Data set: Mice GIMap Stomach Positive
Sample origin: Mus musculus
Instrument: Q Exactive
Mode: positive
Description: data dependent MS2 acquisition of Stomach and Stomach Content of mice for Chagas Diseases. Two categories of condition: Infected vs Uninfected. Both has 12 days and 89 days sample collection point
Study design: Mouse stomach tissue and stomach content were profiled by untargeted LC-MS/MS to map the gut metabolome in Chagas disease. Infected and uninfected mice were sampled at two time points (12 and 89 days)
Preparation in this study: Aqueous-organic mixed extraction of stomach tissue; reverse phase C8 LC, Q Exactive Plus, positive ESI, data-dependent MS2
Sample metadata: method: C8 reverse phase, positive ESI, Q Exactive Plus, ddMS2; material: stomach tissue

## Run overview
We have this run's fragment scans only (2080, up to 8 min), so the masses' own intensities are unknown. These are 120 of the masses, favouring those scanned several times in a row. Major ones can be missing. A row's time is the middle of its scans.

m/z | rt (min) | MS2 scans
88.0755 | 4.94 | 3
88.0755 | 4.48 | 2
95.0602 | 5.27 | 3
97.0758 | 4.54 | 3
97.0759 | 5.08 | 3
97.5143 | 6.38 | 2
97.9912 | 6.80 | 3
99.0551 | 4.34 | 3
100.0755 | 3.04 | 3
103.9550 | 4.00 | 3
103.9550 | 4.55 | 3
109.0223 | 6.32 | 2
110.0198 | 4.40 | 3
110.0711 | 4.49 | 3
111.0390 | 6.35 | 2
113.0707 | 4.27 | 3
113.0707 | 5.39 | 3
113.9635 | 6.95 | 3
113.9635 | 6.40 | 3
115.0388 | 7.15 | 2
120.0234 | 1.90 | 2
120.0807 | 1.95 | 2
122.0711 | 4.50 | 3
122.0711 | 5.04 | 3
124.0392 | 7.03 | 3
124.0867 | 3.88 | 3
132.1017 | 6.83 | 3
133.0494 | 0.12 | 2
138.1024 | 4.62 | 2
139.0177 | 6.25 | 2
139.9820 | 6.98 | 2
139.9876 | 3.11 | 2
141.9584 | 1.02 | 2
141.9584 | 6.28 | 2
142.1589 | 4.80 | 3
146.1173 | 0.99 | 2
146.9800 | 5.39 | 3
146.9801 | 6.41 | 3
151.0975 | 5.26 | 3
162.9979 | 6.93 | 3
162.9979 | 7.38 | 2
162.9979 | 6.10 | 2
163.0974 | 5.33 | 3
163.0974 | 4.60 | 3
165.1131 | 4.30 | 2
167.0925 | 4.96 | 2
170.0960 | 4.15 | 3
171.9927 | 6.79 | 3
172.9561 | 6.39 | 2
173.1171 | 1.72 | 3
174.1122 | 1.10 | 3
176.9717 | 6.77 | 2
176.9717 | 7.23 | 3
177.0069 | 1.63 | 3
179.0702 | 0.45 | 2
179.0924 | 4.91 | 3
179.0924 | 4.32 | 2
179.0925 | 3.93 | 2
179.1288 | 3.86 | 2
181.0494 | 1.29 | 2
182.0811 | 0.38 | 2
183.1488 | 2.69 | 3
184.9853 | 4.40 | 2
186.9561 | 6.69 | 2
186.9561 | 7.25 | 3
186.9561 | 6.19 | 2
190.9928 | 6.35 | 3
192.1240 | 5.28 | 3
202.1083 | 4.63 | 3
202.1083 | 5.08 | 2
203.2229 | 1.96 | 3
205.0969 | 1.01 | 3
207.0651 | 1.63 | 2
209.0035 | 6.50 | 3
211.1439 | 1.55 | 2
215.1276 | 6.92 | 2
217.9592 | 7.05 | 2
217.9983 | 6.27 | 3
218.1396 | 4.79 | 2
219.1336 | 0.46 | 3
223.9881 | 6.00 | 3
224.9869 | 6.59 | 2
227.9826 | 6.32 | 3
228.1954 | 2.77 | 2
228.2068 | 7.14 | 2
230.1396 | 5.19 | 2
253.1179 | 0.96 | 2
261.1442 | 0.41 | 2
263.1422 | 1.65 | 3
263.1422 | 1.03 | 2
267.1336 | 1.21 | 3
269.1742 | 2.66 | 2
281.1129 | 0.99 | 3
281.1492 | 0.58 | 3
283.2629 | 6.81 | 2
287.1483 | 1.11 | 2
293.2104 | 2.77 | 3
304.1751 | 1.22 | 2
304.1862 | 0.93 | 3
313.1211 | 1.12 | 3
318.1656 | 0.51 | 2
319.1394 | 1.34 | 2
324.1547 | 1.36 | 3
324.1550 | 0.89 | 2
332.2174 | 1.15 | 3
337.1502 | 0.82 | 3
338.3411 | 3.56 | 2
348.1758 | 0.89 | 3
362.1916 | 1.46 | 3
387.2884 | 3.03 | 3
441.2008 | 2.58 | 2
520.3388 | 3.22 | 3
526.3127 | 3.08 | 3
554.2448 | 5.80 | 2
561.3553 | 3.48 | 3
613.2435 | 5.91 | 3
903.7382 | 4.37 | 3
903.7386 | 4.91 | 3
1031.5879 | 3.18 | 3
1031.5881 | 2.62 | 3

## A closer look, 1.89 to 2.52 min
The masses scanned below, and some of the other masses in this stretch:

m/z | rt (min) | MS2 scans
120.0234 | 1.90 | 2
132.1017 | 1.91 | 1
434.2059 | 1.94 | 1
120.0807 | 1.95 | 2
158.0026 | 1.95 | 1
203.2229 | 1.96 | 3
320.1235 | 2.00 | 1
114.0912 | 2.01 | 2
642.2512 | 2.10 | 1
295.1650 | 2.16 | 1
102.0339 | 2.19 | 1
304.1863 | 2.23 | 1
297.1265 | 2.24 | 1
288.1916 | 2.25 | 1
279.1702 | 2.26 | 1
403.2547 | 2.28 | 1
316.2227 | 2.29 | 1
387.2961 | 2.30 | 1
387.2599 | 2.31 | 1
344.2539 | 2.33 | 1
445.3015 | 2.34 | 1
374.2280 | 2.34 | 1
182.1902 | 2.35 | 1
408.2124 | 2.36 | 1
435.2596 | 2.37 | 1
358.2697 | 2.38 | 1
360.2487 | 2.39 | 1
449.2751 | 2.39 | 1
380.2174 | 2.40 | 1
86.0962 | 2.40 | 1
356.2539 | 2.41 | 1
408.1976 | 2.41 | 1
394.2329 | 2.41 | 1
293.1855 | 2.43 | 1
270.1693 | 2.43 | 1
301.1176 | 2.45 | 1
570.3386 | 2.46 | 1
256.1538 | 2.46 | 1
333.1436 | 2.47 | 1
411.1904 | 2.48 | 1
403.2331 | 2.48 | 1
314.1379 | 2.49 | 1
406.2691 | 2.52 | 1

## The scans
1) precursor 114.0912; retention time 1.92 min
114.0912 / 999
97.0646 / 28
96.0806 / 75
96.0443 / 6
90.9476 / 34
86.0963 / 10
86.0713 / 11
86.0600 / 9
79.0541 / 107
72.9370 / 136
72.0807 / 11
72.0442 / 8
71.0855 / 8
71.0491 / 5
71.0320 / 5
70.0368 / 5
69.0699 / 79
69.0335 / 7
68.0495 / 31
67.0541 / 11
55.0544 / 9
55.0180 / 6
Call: [M+H]+ of C6H11NO; best candidate, uncertain: Caprolactam, OC1=NCCCCC1. Estimated probability 0.53.
Chance of each structure:
- Caprolactam, OC1=NCCCCC1 as [M+H]+, p=53%
- Aminocaproic acid, NCCCCCC(=O)O as [M+H-H2O]+, p=4%
- none of these, p=43%
Assigned peaks:
- 55.0180: C3H3O+ loss of C3H9N
- 55.0544: C4H7+ loss of C2H5NO
- 67.0541: C5H7+ loss of CH5NO
- 68.0495: C4H6N+ loss of C2H6O
- 69.0335: C4H5O+ loss of C2H7N
- 69.0699: C5H9+ loss of CH3NO
- 71.0855: C5H11+ loss of HNCO
- 72.0442: C3H6NO+ loss of C3H6
- 72.0807: C4H10N+ loss of C2H2O
- 79.0541: C6H7+ loss of H2O + NH3
- 86.0600: C4H8NO+ loss of C2H4
- 86.0963: C5H12N+ loss of CO
- 96.0806: C6H10N+ loss of H2O
- 97.0646: C6H9O+ loss of NH3
- 114.0912: C6H12NO+ (precursor)

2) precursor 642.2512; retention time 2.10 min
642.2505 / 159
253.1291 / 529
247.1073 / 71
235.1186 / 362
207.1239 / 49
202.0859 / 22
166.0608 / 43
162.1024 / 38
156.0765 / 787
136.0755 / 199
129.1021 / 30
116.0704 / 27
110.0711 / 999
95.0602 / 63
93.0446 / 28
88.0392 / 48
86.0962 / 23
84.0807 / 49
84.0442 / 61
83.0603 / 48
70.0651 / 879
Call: Composition C29H36N7O10+; not identified further. Estimated probability 0.98. Class: Polypeptides.
Assigned peaks:
- 70.0651: C4H8N+
- 83.0603: C4H7N2+
- 84.0442: C4H6NO+
- 84.0807: C5H10N+
- 88.0392: C3H6NO2+
- 95.0602: C5H7N2+
- 110.0711: C5H8N3+
- 136.0755: C8H10NO+
- 156.0765: C6H10N3O2+
- 166.0608: C7H8N3O2+
- 207.1239: C10H15N4O+
- 235.1186: C11H15N4O2+
- 247.1073: C13H15N2O3+
- 253.1291: C11H17N4O3+
- 642.2505: C29H36N7O10+ (precursor)

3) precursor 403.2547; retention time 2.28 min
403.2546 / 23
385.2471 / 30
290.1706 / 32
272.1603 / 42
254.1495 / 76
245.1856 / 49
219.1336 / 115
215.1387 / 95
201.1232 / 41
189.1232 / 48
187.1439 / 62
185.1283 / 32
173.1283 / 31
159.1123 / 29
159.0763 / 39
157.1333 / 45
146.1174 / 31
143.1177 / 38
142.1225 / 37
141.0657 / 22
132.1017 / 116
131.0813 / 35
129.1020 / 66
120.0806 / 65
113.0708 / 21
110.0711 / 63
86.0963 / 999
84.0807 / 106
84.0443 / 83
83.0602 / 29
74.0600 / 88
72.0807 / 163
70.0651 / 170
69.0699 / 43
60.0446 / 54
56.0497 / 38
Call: C18H35N4O6+; most likely C18H34N4O6 as [M+H]+. No structure assigned. Estimated probability 0.95.
Assigned peaks:
- 60.0446: C2H6NO+
- 69.0699: C5H9+
- 70.0651: C4H8N+
- 72.0807: C4H10N+
- 74.0600: C3H8NO+
- 84.0443: C4H6NO+
- 84.0807: C5H10N+
- 86.0963: C5H12N+
- 110.0711: C5H8N3+
- 120.0806: C8H10N+
- 129.1020: C6H13N2O+
- 132.1017: C6H14NO2+
- 157.1333: C8H17N2O+
- 187.1439: C9H19N2O2+
- 189.1232: C8H17N2O3+
- 201.1232: C9H17N2O3+
- 215.1387: C10H19N2O3+
- 219.1336: C9H19N2O4+
- 245.1856: C12H25N2O3+
- 254.1495: C12H20N3O3+
- 272.1603: C12H22N3O4+
- 403.2546: C18H35N4O6+ (precursor)

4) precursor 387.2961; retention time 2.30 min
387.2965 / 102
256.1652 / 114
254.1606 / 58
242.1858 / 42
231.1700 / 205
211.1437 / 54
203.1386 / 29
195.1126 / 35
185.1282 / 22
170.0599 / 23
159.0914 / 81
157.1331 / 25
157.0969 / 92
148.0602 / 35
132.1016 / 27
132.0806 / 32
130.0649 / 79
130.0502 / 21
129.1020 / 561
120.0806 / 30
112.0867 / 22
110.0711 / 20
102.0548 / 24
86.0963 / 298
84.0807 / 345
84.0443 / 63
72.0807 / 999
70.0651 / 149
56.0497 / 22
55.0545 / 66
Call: By mass alone: 159.0914 C10H11N2+, 157.0969 C7H13N2O2+, 130.0649 C9H8N+, 129.1020 C6H13N2O+, 86.0963 C5H12N+, 84.0807 C5H10N+, 84.0443 C4H6NO+, 72.0807 C4H10N+, 70.0651 C4H8N+, 55.0545 C4H7+. Commonly read as 86.0963 (leucine or isoleucine immonium), 84.0807 (lysine or pipecolate immonium), though other structures fit. Candidate ion formulas, none certain: C19H39N4O4+ 0.50.

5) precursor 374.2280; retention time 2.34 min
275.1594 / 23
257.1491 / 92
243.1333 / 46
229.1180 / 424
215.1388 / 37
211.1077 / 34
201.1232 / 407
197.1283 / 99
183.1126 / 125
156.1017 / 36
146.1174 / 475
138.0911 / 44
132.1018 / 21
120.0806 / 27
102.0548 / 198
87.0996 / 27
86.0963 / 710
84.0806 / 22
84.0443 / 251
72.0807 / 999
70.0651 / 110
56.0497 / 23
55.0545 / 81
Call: C17H32N3O6+; most likely C17H31N3O6 as [M+H]+. No structure assigned. Estimated probability 0.98. Class: Polypeptides.
Assigned peaks:
- 55.0545: C4H7+
- 70.0651: C4H8N+
- 72.0807: C4H10N+
- 84.0443: C4H6NO+
- 86.0963: C5H12N+
- 102.0548: C4H8NO2+
- 138.0911: C8H12NO+
- 146.1174: C7H16NO2+
- 183.1126: C9H15N2O2+
- 197.1283: C10H17N2O2+
- 201.1232: C9H17N2O3+
- 229.1180: C10H17N2O4+
- 243.1333: C11H19N2O4+
- 257.1491: C12H21N2O4+

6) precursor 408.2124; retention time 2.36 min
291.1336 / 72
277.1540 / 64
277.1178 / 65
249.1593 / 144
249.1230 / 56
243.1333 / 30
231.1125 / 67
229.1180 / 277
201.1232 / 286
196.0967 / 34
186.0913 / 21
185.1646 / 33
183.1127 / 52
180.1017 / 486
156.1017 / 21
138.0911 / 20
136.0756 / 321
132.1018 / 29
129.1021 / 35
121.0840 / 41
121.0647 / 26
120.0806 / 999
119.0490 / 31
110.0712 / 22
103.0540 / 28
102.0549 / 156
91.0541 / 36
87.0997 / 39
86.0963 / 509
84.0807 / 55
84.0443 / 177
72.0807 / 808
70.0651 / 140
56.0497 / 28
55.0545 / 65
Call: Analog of Glu-Val-Phe (CC(C)C(NC(=O)C(N)CCC(=O)O)C(=O)NC(Cc1ccccc1)C(=O)O); mass difference +14.0157, +CH2. So [M+H]+ of C20H29N3O6. The scaffold is a hypothesis.
Assigned peaks:
- 55.0545: C4H7+
- 56.0497: C3H6N+
- 70.0651: C4H8N+
- 72.0807: C4H10N+
- 84.0443: C4H6NO+
- 84.0807: C5H10N+
- 86.0963: C5H12N+
- 102.0549: C4H8NO2+
- 110.0712: C5H8N3+
- 120.0806: C8H10N+
- 129.1021: C6H13N2O+
- 136.0756: C8H10NO+
- 138.0911: C8H12NO+
- 156.1017: C8H14NO2+
- 180.1017: C10H14NO2+
- 183.1127: C9H15N2O2+
- 185.1646: C10H21N2O+
- 201.1232: C9H17N2O3+
- 229.1180: C10H17N2O4+
- 243.1333: C11H19N2O4+

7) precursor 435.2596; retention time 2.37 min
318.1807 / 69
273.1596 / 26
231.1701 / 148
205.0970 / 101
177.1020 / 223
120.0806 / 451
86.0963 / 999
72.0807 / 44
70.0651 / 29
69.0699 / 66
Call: C22H35N4O5+; most likely C22H34N4O5 as [M+H]+. No structure assigned. Estimated probability 1.00. Class: Polypeptides.
Assigned peaks:
- 69.0699: C5H9+
- 72.0807: C4H10N+
- 86.0963: C5H12N+
- 120.0806: C8H10N+
- 177.1020: C10H13N2O+
- 205.0970: C11H13N2O2+
- 231.1701: C11H23N2O3+
- 318.1807: C17H24N3O3+

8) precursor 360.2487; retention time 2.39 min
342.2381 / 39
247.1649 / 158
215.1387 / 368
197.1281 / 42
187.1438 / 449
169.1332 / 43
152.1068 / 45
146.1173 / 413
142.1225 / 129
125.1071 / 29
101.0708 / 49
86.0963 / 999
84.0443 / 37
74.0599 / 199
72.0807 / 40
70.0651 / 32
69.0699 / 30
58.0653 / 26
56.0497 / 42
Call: C17H34N3O5+; most likely C17H33N3O5 as [M+H]+. No structure assigned. Estimated probability 0.98. Class: Polypeptides.
Assigned peaks:
- 56.0497: C3H6N+
- 74.0599: C3H8NO+
- 86.0963: C5H12N+
- 101.0708: C4H9N2O+
- 142.1225: C8H16NO+
- 146.1173: C7H16NO2+
- 152.1068: C9H14NO+
- 169.1332: C9H17N2O+
- 187.1438: C9H19N2O2+
- 197.1281: C10H17N2O2+
- 215.1387: C10H19N2O3+
- 247.1649: C11H23N2O4+

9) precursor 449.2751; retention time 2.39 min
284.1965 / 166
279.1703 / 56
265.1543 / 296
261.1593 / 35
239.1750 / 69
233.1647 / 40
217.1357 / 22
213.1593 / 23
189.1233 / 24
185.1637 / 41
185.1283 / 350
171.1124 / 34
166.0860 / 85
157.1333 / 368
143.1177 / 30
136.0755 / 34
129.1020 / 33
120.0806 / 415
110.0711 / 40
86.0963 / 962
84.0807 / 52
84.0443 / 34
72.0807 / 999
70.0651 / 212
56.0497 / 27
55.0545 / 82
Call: C23H37N4O5+; most likely C23H36N4O5 as [M+H]+. No structure assigned. Estimated probability 0.96. Class: Polypeptides.
Assigned peaks:
- 55.0545: C4H7+
- 70.0651: C4H8N+
- 72.0807: C4H10N+
- 84.0807: C5H10N+
- 86.0963: C5H12N+
- 120.0806: C8H10N+
- 157.1333: C8H17N2O+
- 166.0860: C9H12NO2+
- 185.1283: C9H17N2O2+
- 185.1637: C10H21N2O+
- 239.1750: C13H23N2O2+
- 265.1543: C14H21N2O3+
- 279.1703: C15H23N2O3+
- 284.1965: C14H26N3O3+

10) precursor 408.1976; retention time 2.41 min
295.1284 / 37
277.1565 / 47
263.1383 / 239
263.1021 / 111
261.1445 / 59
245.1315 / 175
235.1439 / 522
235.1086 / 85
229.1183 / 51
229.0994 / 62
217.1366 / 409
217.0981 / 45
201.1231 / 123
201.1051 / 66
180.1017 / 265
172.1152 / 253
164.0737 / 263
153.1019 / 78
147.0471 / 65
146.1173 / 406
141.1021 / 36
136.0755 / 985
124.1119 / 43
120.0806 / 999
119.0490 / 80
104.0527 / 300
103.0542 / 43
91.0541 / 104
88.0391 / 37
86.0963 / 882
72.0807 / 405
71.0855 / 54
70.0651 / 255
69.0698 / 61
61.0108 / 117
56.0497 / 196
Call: Tentative composition C17H34N3O4S2+. Estimated probability 0.54.
Assigned peaks:
- 56.0497: C3H6N+
- 61.0108: C2H5S+
- 69.0698: C5H9+
- 70.0651: C4H8N+
- 71.0855: C5H11+
- 72.0807: C4H10N+
- 86.0963: C5H12N+
- 91.0541: C7H7+
- 103.0542: C8H7+
- 104.0527: C4H10NS+
- 119.0490: C8H7O+
- 120.0806: C8H10N+
- 124.1119: C8H14N+
- 136.0755: C8H10NO+
- 146.1173: C7H16NO2+
- 147.0471: C6H11O2S+
- 153.1019: C8H13N2O+
- 164.0737: C6H14NO2S+
- 172.1152: C9H18NS+
- 180.1017: C10H14NO2+
- 201.1051: C9H17N2OS+
- 201.1231: C9H17N2O3+
- 217.1366: C10H21N2OS+
- 229.0994: C10H17N2O2S+
- 229.1183: C10H17N2O4+
- 245.1315: C11H21N2O2S+
- 261.1445: C12H25N2S2+

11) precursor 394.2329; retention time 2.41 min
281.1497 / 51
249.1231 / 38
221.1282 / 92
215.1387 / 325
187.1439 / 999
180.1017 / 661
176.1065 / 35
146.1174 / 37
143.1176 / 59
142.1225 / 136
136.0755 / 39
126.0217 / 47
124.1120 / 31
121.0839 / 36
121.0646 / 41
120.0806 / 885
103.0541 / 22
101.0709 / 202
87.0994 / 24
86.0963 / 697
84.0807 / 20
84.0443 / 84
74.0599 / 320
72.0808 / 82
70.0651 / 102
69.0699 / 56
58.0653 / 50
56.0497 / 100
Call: C20H32N3O5+; most likely C20H31N3O5 as [M+H]+. No structure assigned. Estimated probability 0.97. Class: Polypeptides.
Chance of each structure for C20H31N3O5 [M+H]+:
- COC(=O)C(Cc1ccccc1)NC(=O)C(CC(C)C)NC(=O)C(N)C(C)O (in silico), p=12%
- CCC(C)C(NC(=O)C(N)C(C)O)C(=O)NC(Cc1ccccc1)C(=O)OC (in silico), p=5%
- none of these, p=83%
Assigned peaks:
- 56.0497: C3H6N+
- 58.0653: C3H8N+
- 69.0699: C5H9+
- 70.0651: C4H8N+
- 72.0808: C4H10N+
- 74.0599: C3H8NO+
- 84.0443: C4H6NO+
- 86.0963: C5H12N+
- 101.0709: C4H9N2O+
- 120.0806: C8H10N+
- 121.0646: C8H9O+
- 142.1225: C8H16NO+
- 143.1176: C7H15N2O+
- 180.1017: C10H14NO2+
- 187.1439: C9H19N2O2+
- 215.1387: C10H19N2O3+
- 221.1282: C12H17N2O2+
- 281.1497: C14H21N2O4+

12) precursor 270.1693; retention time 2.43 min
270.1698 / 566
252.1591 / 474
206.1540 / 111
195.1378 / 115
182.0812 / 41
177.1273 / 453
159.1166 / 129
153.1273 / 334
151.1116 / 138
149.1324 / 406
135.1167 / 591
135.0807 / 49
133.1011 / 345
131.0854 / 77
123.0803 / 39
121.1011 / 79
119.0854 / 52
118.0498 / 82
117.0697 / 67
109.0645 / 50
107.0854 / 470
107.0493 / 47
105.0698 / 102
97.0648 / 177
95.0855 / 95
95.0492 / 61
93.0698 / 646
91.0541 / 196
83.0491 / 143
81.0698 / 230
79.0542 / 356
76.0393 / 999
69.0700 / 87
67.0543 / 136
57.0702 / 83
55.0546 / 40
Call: C14H24NO4+; most likely C14H23NO4 as [M+H]+. No structure assigned. Estimated probability 0.71. Class: Carboxylic acids and derivatives.
Chance of each structure for C14H23NO4 [M+H]+:
- CCCCCC1C(=O)CCC1CC(=O)NCC(=O)O (in silico), p=12%
- none of these, p=88%
Assigned peaks:
- 57.0702: C4H9+
- 67.0543: C5H7+
- 69.0700: C5H9+
- 76.0393: C2H6NO2+
- 79.0542: C6H7+
- 81.0698: C6H9+
- 83.0491: C5H7O+
- 91.0541: C7H7+
- 93.0698: C7H9+
- 95.0492: C6H7O+
- 95.0855: C7H11+
- 97.0648: C6H9O+
- 105.0698: C8H9+
- 107.0493: C7H7O+
- 107.0854: C8H11+
- 109.0645: C7H9O+
- 117.0697: C9H9+
- 118.0498: C4H8NO3+
- 119.0854: C9H11+
- 121.1011: C9H13+
- 131.0854: C10H11+
- 133.1011: C10H13+
- 135.0807: C9H11O+
- 135.1167: C10H15+
- 149.1324: C11H17+
- 151.1116: C10H15O+
- 153.1273: C10H17O+
- 159.1166: C12H15+
- 177.1273: C12H17O+ loss of C2H7NO3
- 182.0812: C9H12NO3+ loss of C5H12O
- 195.1378: C12H19O2+ loss of C2H5NO2
- 206.1540: C13H20NO+ loss of CH2O2 + H2O
- 252.1591: C14H22NO3+ loss of H2O
- 270.1698: C14H24NO4+ (precursor)

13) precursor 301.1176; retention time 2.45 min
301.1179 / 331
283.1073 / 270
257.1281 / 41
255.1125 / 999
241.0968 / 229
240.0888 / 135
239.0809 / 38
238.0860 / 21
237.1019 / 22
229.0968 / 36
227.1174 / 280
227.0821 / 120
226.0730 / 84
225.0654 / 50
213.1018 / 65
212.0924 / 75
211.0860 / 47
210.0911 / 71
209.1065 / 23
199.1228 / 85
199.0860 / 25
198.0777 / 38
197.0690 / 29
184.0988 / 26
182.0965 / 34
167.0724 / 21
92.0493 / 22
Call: Composition C16H17N2O4+; not identified further. Estimated probability 1.00.
Assigned peaks:
- 199.1228: C13H15N2+
- 210.0911: C14H12NO+ loss of C2H5NO3
- 211.0860: C13H11N2O+ loss of C3H6O3
- 212.0924: C10H14NO4+ loss of C6H3N
- 213.1018: C13H13N2O+ loss of C3H4O3
- 225.0654: C13H9N2O2+ loss of C3H8O2
- 227.0821: C13H11N2O2+ loss of C3H6O2
- 227.1174: C14H15N2O+ loss of C2H2O3
- 240.0888: C14H12N2O2+•
- 241.0968: C14H13N2O2+ loss of C2H4O2
- 255.1125: C15H15N2O2+ loss of CH2O2
- 257.1281: C15H17N2O2+ loss of CO2
- 283.1073: C16H15N2O3+ loss of H2O
- 301.1179: C16H17N2O4+ (precursor)

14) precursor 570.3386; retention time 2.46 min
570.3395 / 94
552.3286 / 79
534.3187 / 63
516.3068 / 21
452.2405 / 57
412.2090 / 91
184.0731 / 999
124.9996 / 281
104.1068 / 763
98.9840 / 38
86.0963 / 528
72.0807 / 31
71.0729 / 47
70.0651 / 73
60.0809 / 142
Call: Tentatively the lipid LPC 18:1;O3 (C26H52NO10P, [M+H]+). This scan alone may not settle the call. Estimated probability 0.88.
Assigned peaks:
- 60.0809: C3H10N+
- 70.0651: C4H8N+
- 86.0963: C5H12N+
- 104.1068: C5H14NO+
- 124.9996: C2H6O4P+
- 184.0731: C5H15NO4P+
- 412.2090: C17H35NO8P+
- 452.2405: C20H39NO8P+
- 534.3187: C26H49NO8P+ loss of 2 H2O
- 552.3286: C26H51NO9P+ loss of H2O
- 570.3395: C26H53NO10P+ (precursor)

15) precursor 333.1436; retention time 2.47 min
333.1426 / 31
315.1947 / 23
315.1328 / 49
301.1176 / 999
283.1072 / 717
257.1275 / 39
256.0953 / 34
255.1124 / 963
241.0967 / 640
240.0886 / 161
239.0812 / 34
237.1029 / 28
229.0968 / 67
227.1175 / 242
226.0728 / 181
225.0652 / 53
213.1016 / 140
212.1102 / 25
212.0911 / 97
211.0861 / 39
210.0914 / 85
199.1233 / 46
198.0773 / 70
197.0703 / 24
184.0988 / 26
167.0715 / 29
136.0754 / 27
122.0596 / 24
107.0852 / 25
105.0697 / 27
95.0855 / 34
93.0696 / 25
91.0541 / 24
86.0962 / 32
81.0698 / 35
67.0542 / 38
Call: C17H21N2O5+; most likely C17H20N2O5 as [M+H]+. No structure assigned. Estimated probability 0.94.
Assigned peaks:
- 199.1233: C13H15N2+
- 210.0914: C14H12NO+
- 212.0911: C10H14NO4+
- 213.1016: C13H13N2O+
- 226.0728: C13H10N2O2+•
- 227.1175: C14H15N2O+
- 229.0968: C13H13N2O2+
- 240.0886: C14H12N2O2+•
- 241.0967: C14H13N2O2+ loss of C3H8O3
- 255.1124: C15H15N2O2+ loss of C2H6O3
- 283.1072: C16H15N2O3+
- 301.1176: C16H17N2O4+ loss of CH4O
- 315.1328: C17H19N2O4+ loss of H2O
- 333.1426: C17H21N2O5+ (precursor)

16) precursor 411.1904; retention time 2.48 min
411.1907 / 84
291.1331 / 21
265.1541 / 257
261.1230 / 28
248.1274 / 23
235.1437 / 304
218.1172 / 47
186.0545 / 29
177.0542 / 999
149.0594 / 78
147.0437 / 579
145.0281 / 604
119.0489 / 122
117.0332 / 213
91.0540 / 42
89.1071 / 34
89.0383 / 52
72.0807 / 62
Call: Likely COc1cc(C=CC(=O)NCCCCNC(=O)C=Cc2ccc(O)cc2)ccc1O (C23H26N2O5, [M+H]+). Estimated probability 0.73. Class: Cinnamic acids and derivatives.
Chance of each structure for C23H26N2O5 [M+H]+:
- COc1cc(C=CC(=O)NCCCCNC(=O)C=Cc2ccc(O)cc2)ccc1O, p=73%
- Coumaroyl feruloylputrescine, COc1cc(C=CC(=O)N(CCCCN)C(=O)C=Cc2ccc(O)cc2)ccc1O, p=4%
- none of these, p=23%
Assigned peaks:
- 72.0807: C4H10N+
- 89.0383: C7H5+
- 91.0540: C7H7+ benzyl/tropylium
- 117.0332: C8H5O+
- 119.0489: C8H7O+ from *C=Cc1ccc(O)cc1
- 145.0281: C9H5O2+
- 147.0437: C9H7O2+ coumaroyl acylium
- 149.0594: C9H9O2+
- 177.0542: C10H9O3+ feruloyl acylium
- 218.1172: C13H16NO2+ from *CCCCNC(=O)C=Cc1ccc(O)cc1
- 235.1437: C13H19N2O2+ from *NCCCCNC(=O)C=Cc1ccc(O)cc1
- 265.1541: C14H21N2O3+
- 411.1907: C23H27N2O5+ (precursor)

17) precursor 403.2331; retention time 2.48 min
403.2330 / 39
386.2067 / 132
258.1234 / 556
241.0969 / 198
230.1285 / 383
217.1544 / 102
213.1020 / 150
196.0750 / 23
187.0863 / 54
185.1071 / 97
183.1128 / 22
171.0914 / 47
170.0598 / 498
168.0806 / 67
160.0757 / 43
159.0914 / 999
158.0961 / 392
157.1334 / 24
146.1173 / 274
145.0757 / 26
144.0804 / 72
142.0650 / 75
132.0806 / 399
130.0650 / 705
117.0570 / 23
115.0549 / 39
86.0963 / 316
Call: C21H31N4O4+; most likely C21H30N4O4 as [M+H]+. No structure assigned. Estimated probability 1.00. Class: Polypeptides.
Chance of each structure for C21H30N4O4 [M+H]+:
- COC(=O)C(CC(C)C)NC(=O)C(C)NC(=O)C(N)Cc1c[nH]c2ccccc12, p=43%
- none of these, p=57%
Assigned peaks:
- 86.0963: C5H12N+
- 130.0650: C9H8N+
- 132.0806: C9H10N+
- 142.0650: C10H8N+
- 144.0804: C10H10N+
- 146.1173: C7H16NO2+
- 158.0961: C11H12N+
- 159.0914: C10H11N2+
- 160.0757: C10H10NO+
- 168.0806: C12H10N+
- 170.0598: C11H8NO+
- 171.0914: C11H11N2+
- 185.1071: C12H13N2+
- 187.0863: C11H11N2O+
- 213.1020: C13H13N2O+
- 217.1544: C10H21N2O3+
- 230.1285: C13H16N3O+
- 241.0969: C14H13N2O2+
- 258.1234: C14H16N3O2+
- 386.2067: C21H28N3O4+ loss of NH3
- 403.2330: C21H31N4O4+ (precursor)

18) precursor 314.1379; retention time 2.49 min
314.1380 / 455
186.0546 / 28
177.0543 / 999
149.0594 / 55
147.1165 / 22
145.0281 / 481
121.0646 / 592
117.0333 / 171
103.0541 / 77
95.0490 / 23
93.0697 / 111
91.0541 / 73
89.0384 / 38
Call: [M+H]+, C18H19NO4, O=C(C=Cc1ccc(O)c(OC)c1)NCCc1ccc(O)cc1, feruloyltyramine [level 2] Stereochemistry is not determined. Compound class: Benzenoids > Phenols.
Assigned peaks:
- 89.0384: C7H5+
- 91.0541: C7H7+ benzyl/tropylium
- 93.0697: C7H9+
- 95.0490: C6H7O+ from *c1ccc(O)cc1
- 103.0541: C8H7+
- 117.0333: C8H5O+
- 121.0646: C8H9O+ from *CCc1ccc(O)cc1
- 145.0281: C9H5O2+
- 149.0594: C9H9O2+ from *C=Cc1ccc(O)c(OC)c1
- 177.0543: C10H9O3+ feruloyl acylium
- 314.1380: C18H20NO4+ (precursor)

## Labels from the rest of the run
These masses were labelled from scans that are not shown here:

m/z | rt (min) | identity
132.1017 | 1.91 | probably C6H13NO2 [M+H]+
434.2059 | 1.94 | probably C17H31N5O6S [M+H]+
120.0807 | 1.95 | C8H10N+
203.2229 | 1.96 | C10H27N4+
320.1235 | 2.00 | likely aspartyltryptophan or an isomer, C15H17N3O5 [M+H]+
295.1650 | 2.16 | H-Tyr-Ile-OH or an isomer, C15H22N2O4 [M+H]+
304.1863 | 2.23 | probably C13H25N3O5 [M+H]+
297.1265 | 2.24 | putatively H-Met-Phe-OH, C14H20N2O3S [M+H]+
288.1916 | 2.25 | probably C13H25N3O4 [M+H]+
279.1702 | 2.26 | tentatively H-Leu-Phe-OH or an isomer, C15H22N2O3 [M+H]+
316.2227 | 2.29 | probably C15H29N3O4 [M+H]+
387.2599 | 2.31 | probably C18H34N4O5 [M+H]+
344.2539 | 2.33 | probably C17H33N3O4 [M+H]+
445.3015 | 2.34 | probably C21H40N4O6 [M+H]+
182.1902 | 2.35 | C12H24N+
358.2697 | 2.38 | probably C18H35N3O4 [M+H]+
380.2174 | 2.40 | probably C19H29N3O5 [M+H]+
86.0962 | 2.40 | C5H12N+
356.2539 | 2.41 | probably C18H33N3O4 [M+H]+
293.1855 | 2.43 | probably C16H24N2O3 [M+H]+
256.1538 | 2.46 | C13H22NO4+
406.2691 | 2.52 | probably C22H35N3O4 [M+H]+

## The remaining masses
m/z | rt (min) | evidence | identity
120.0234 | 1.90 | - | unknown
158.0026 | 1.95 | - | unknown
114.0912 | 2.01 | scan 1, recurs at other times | tentatively Caprolactam, C6H11NO [M+H]+, usually a lab contaminant (perhaps background, or a peak's tail)
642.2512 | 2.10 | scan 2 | C29H36N7O10+
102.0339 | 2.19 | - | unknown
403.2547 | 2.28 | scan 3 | probably C18H34N4O6 [M+H]+
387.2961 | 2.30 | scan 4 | unknown
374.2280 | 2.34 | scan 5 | probably C17H31N3O6 [M+H]+
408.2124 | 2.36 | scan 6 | probably C20H29N3O6 [M+H]+
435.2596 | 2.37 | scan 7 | probably C22H34N4O5 [M+H]+
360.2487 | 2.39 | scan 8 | probably C17H33N3O5 [M+H]+
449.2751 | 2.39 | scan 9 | probably C23H36N4O5 [M+H]+
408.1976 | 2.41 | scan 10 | tentatively C17H34N3O4S2+
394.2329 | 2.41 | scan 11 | probably C20H31N3O5 [M+H]+
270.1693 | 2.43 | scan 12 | probably C14H23NO4 [M+H]+
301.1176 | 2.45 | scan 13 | C16H17N2O4+
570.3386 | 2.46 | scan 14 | tentatively LPC 18:1;O3, C26H52NO10P [M+H]+
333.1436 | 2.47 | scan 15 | probably C17H20N2O5 [M+H]+
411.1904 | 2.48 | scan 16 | likely COc1cc(C=CC(=O)NCCCCNC(=O)C=Cc2ccc(O)cc2)ccc1O, C23H26N2O5 [M+H]+
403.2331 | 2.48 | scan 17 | probably C21H30N4O4 [M+H]+
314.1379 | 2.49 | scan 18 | putatively feruloyltyramine, C18H19NO4 [M+H]+